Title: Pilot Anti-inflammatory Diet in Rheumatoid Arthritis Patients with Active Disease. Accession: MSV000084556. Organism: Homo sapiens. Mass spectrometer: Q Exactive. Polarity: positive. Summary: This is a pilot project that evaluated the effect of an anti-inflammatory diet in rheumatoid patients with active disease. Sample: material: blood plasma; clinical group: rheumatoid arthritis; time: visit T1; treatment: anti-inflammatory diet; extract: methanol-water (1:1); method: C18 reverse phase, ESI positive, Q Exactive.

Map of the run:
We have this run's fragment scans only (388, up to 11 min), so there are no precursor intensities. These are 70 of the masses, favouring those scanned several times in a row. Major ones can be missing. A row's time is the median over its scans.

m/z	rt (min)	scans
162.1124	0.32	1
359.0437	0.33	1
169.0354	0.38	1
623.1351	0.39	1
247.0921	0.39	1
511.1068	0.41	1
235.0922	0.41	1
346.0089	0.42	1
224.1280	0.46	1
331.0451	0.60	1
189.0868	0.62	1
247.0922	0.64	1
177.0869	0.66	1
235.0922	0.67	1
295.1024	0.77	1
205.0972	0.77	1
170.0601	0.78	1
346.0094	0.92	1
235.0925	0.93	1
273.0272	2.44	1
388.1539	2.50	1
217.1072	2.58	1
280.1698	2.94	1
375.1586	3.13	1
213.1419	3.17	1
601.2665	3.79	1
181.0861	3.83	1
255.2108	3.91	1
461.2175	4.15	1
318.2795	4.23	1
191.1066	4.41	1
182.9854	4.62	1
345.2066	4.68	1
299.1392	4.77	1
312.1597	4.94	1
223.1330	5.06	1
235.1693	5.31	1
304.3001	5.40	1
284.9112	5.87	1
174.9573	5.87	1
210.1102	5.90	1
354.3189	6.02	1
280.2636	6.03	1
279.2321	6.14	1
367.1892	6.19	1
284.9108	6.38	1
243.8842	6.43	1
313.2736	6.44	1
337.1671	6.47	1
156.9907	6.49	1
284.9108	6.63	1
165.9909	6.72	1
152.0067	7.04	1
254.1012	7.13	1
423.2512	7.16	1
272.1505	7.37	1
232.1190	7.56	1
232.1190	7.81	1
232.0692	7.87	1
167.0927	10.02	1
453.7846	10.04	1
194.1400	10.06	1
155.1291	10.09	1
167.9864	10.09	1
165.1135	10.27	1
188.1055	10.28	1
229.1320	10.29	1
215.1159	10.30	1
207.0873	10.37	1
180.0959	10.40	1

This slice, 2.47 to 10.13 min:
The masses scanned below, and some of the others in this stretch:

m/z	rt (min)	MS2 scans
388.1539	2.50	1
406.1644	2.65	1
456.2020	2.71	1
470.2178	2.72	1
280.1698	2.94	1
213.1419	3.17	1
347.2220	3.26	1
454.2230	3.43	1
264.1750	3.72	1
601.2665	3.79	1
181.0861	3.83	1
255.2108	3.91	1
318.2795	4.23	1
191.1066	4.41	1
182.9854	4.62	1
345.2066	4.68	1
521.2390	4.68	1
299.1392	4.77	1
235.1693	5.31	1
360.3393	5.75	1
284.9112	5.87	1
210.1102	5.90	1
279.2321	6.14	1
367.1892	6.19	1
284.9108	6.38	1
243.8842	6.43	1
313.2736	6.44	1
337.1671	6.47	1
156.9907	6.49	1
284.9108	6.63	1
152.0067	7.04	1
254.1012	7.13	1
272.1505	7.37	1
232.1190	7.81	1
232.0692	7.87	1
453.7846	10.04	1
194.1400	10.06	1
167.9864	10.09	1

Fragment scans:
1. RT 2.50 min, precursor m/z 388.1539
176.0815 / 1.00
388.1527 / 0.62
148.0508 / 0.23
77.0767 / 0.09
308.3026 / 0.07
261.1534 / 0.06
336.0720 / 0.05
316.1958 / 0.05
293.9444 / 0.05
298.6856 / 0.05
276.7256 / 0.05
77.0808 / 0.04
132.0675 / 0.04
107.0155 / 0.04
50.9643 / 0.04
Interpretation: Likely formula C19H22ClN5O2 ([M+H]+, ion C19H23ClN5O2+).
Annotated peaks:
  388.1527 C19H23ClN5O2+ (precursor)
  176.0815 C9H10N3O+
  148.0508 C7H6N3O+
Candidates for C19H22ClN5O2 [M+H]+, with the chance of each:
  4'-hydroxytrazodone, O=c1n(CCCN2CCN(c3ccc(O)c(Cl)c3)CC2)nc2ccccn12: 0.13
  O=c1n(CCCN2CCN(c3ccc(Cl)cc3O)CC2)nc2ccccn12 (in silico): 0.03
  O=c1n(CCCN2CCN(c3ccc(Cl)c(O)c3)CC2)nc2ccccn12 (in silico): 0.03
  O=c1n(CCCN2CCN(c3cc(O)cc(Cl)c3)CC2)nc2ccccn12 (in silico): 0.03
  other: 0.78

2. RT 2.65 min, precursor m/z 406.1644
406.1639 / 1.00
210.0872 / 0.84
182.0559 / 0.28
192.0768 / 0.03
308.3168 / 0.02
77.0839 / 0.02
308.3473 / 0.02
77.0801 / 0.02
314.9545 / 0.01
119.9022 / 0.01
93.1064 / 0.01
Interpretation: Ion formula probably C19H25ClN5O3+.
Annotated peaks:
  406.1639 C19H25ClN5O3+ (precursor)
  210.0872 C9H12N3O3+
  182.0559 C7H8N3O3+

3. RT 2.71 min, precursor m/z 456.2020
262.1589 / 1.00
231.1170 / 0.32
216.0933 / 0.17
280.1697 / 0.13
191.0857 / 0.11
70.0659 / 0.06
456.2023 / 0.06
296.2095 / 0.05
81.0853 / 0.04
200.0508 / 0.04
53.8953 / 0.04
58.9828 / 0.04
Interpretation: [M+H]+ of C25H29NO7; a weak lead is CNCCC=C1c2ccccc2CC(OC2OC(C(=O)O)C(O)C(O)C2O)c2ccccc21 or something close to it.
Annotated peaks:
  456.2023 C25H30NO7+ (precursor)
  280.1697 C19H22NO+
  262.1589 C19H20N+
  231.1170 C18H15+
  216.0933 C17H12+•
  191.0857 C15H11+
  70.0659 C4H8N+

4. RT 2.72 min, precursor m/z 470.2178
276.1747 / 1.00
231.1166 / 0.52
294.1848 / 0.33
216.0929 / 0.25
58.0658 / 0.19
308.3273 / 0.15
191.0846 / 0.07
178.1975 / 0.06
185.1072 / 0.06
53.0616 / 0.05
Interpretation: Likely formula C26H31NO7 ([M+H]+, ion C26H32NO7+).
Annotated peaks:
  294.1848 C20H24NO+
  276.1747 C20H22N+
  231.1166 C18H15+
  216.0929 C17H12+•
  58.0658 C3H8N+
Candidates for C26H31NO7 [M+H]+, with the chance of each:
  CN(C)CCC=C1c2ccccc2CC(OC2OC(C(=O)O)C(O)C(O)C2O)c2ccccc21 (in silico): 0.18
  C[N+](C)(CCC=C1c2ccccc2CC(O)c2ccccc21)C1OC(C(=O)[O-])C(O)C(O)C1O: 0.09
  other: 0.73

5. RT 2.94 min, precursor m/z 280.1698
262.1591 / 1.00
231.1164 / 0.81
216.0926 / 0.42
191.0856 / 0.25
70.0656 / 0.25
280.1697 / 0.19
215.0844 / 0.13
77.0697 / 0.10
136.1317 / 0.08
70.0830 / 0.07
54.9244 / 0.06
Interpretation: Likely E-10-Hydroxynortriptyline, CNCCC=C1c2ccccc2CC(O)c2ccccc21 (C19H21NO, [M+H]+).
Annotated peaks:
  280.1697 C19H22NO+ (precursor)
  262.1591 C19H20N+ (H2O lost)
  231.1164 C18H15+
  216.0926 C17H12+•
  191.0856 C15H11+ (C4H11NO lost)
  70.0656 C4H8N+
Candidates for C19H21NO [M+H]+, with the chance of each:
  E-10-Hydroxynortriptyline, CNCCC=C1c2ccccc2CC(O)c2ccccc21: 0.74
  other: 0.26

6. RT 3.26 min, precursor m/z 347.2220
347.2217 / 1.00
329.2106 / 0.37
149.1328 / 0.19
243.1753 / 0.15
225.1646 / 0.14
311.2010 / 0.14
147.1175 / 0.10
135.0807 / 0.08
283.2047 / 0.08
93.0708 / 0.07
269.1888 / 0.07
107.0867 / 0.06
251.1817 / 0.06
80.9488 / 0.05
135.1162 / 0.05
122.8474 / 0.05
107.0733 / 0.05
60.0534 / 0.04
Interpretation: Composition C21H31O4+; not identified further.
Annotated peaks:
  347.2217 C21H31O4+ (precursor)
  329.2106 C21H29O3+ (H2O lost)
  311.2010 C21H27O2+ (2 H2O lost)
  243.1753 C17H23O+
  225.1646 C17H21+
  149.1328 C11H17+
  147.1175 C11H15+
  135.1162 C10H15+
  135.0807 C9H11O+
  93.0708 C7H9+

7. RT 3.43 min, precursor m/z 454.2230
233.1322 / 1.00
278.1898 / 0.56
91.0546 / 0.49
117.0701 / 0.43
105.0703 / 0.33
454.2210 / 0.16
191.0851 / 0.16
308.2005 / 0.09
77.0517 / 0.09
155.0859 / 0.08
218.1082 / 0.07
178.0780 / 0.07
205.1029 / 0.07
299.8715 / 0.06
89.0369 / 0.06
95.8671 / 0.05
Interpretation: Likely C[N+](C)(CCC=C1c2ccccc2CCc2ccccc21)C1OC(C(=O)[O-])C(O)C(O)C1O (C26H31NO6, [M+H]+).
Annotated peaks:
  454.2210 C26H32NO6+ (precursor)
  308.2005 C21H26NO+
  278.1898 C20H24N+
  233.1322 C18H17+ (piece *CCC=C1c2ccccc2CCc2ccccc21)
  191.0851 C15H11+
  155.0859 C12H11+
  117.0701 C9H9+
  105.0703 C8H9+
  91.0546 C7H7+ benzyl/tropylium
Candidates for C26H31NO6 [M+H]+, with the chance of each:
  C[N+](C)(CCC=C1c2ccccc2CCc2ccccc21)C1OC(C(=O)[O-])C(O)C(O)C1O: 0.75
  other: 0.25

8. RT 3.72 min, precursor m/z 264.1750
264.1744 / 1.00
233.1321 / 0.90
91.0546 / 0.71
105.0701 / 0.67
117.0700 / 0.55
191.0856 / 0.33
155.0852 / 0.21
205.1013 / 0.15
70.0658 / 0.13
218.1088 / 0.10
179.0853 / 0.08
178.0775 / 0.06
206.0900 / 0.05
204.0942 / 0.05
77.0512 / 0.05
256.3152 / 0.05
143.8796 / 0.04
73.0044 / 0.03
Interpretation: Likely Nortriptyline, CNCCC=C1c2ccccc2CCc2ccccc21 (C19H21N, [M+H]+). Likely class: Dibenzocycloheptenes.
Annotated peaks:
  264.1744 C19H22N+ (precursor)
  233.1321 C18H17+ (CH5N lost)
  218.1088 C17H14+•
  205.1013 C16H13+ (piece *C=C1c2ccccc2CCc2ccccc21)
  191.0856 C15H11+ (C4H11N lost)
  179.0853 C14H11+ (C5H11N lost)
  155.0852 C12H11+
  117.0700 C9H9+
  105.0701 C8H9+
  91.0546 C7H7+ benzyl/tropylium
  70.0658 C4H8N+
Candidates for C19H21N [M+H]+, with the chance of each:
  Nortriptyline, CNCCC=C1c2ccccc2CCc2ccccc21: 0.75
  other: 0.25

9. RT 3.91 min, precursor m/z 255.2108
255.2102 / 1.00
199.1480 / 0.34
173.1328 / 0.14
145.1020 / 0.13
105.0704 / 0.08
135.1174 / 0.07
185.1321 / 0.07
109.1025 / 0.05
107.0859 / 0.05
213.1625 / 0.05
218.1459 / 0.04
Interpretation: Tentatively Androsterone, CC12CCC3C(CCC4CC(O)CCC43C)C1CCC2=O (C19H30O2, [M+H-2H2O]+).
Annotated peaks:
  255.2102 C19H27+ (precursor)
  199.1480 C15H19+ (C4H8 lost)
  185.1321 C14H17+ (C5H10 lost)
  173.1328 C13H17+ (C6H10 lost)
  145.1020 C11H13+
  135.1174 C10H15+
  107.0859 C8H11+
  105.0704 C8H9+
Candidates, with the chance of each:
  Androsterone, CC12CCC3C(CCC4CC(O)CCC43C)C1CCC2=O as [M+H-2H2O]+: 0.50
  C=C1CCCC2(C)c3ccc(C(C)C)cc3CCC12 as [M+H]+: 0.06
  C=C(C)C=CC=C(C)C=CC1=C(C)CC(O)CC1(C)C as [M+H-H2O]+: 0.05
  other: 0.39

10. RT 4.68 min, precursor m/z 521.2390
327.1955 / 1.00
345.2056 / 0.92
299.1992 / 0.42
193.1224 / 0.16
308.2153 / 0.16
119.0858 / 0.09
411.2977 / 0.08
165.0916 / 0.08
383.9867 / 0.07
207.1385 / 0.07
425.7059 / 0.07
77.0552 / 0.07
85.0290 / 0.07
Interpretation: Likely formula C27H36O10 ([M+H]+, ion C27H37O10+).
Annotated peaks:
  345.2056 C21H29O4+
  327.1955 C21H27O3+
  207.1385 C13H19O2+
  193.1224 C12H17O2+
  165.0916 C10H13O2+
  119.0858 C9H11+
  85.0290 C4H5O2+
Candidates for C27H36O10 [M+H]+, with the chance of each:
  CCCCCc1cc(O)c2c(c1)OC(C)(C)C1CCC(C(=O)OC3OC(C(=O)O)C(O)C(O)C3O)=CC21: 0.42
  CCCCCc1cc(OC2OC(C(=O)O)C(O)C(O)C2O)c2c(c1)OC(C)(C)C1CCC(C(=O)O)=CC21: 0.05
  other: 0.53

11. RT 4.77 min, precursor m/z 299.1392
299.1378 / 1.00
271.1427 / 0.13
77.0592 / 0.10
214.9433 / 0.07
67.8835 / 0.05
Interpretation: Ion formula probably C17H19N2O3+. A better scan would help confirm this.

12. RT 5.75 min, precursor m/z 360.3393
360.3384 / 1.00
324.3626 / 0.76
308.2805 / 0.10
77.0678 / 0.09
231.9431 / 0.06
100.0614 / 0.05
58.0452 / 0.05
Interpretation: Ion formula probably C22H47ClN+. A better scan would help confirm this.
Annotated peaks:
  360.3384 C22H47ClN+ (precursor)
  324.3626 C22H46N+ (HCl lost)
Candidates for C22H46ClN [M+H]+, with the chance of each:
  1-chloro-N-decyl-N-methylundecan-1-amine, CCCCCCCCCCC(Cl)N(C)CCCCCCCCCC: 0.08
  N-(4-chloropentyl)-N-methylhexadecan-1-amine, CCCCCCCCCCCCCCCCN(C)CCCC(C)Cl: 0.04
  other: 0.88

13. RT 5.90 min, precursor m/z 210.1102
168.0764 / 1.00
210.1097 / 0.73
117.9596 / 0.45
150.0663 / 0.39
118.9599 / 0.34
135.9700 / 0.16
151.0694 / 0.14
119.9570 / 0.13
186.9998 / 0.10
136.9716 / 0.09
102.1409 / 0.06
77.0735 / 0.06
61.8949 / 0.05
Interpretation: Composition C9H17NNaO3+; not identified further. Another ion of the same compound would help confirm this.

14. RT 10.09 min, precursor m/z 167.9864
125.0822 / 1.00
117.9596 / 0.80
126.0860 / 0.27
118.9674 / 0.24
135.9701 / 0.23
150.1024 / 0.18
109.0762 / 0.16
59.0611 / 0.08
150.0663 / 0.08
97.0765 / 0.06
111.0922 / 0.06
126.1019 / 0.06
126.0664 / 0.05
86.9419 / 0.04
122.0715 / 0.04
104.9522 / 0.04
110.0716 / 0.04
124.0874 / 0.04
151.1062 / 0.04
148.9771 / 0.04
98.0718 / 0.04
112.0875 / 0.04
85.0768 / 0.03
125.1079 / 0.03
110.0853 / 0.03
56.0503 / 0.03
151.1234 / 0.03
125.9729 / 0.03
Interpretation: No formula scored well. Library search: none.

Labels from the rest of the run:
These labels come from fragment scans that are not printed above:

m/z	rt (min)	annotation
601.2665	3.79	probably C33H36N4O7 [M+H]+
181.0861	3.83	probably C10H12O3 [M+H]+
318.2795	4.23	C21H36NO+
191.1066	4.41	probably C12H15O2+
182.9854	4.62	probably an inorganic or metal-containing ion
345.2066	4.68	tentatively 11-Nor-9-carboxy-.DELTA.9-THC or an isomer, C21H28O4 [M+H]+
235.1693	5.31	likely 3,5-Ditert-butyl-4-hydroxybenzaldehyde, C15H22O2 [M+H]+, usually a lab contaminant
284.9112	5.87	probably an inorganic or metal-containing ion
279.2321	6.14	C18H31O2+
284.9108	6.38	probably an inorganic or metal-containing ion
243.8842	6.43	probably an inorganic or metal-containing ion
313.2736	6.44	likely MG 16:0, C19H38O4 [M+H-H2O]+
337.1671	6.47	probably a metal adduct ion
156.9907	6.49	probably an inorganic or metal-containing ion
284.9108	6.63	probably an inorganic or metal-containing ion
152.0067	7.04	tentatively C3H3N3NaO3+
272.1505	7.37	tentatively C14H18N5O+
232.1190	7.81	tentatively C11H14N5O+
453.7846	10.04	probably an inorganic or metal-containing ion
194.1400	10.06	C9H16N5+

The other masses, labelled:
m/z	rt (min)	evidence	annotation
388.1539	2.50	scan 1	probably C19H22ClN5O2 [M+H]+
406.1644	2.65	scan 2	tentatively C19H25ClN5O3+
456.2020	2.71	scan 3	tentatively CNCCC=C1c2ccccc2CC(OC2OC(C(=O)O)C(O)C(O)C2O)c2ccccc21 or an isomer, C25H29NO7 [M+H]+
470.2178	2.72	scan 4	probably C26H31NO7 [M+H]+
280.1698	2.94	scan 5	likely E-10-Hydroxynortriptyline, C19H21NO [M+H]+
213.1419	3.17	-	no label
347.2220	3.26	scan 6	C21H31O4+
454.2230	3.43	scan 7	likely C[N+](C)(CCC=C1c2ccccc2CCc2ccccc21)C1OC(C(=O)[O-])C(O)C(O)C1O, C26H31NO6 [M+H]+
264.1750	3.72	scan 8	likely Nortriptyline, C19H21N [M+H]+
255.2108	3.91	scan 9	tentatively Androsterone, C19H30O2 [M+H-2H2O]+
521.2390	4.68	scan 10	probably C27H36O10 [M+H]+
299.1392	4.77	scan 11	tentatively C17H19N2O3+
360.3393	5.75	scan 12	tentatively C22H47ClN+
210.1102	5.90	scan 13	probably C9H17NNaO3+
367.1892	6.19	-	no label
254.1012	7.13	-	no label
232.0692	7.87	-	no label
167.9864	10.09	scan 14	no label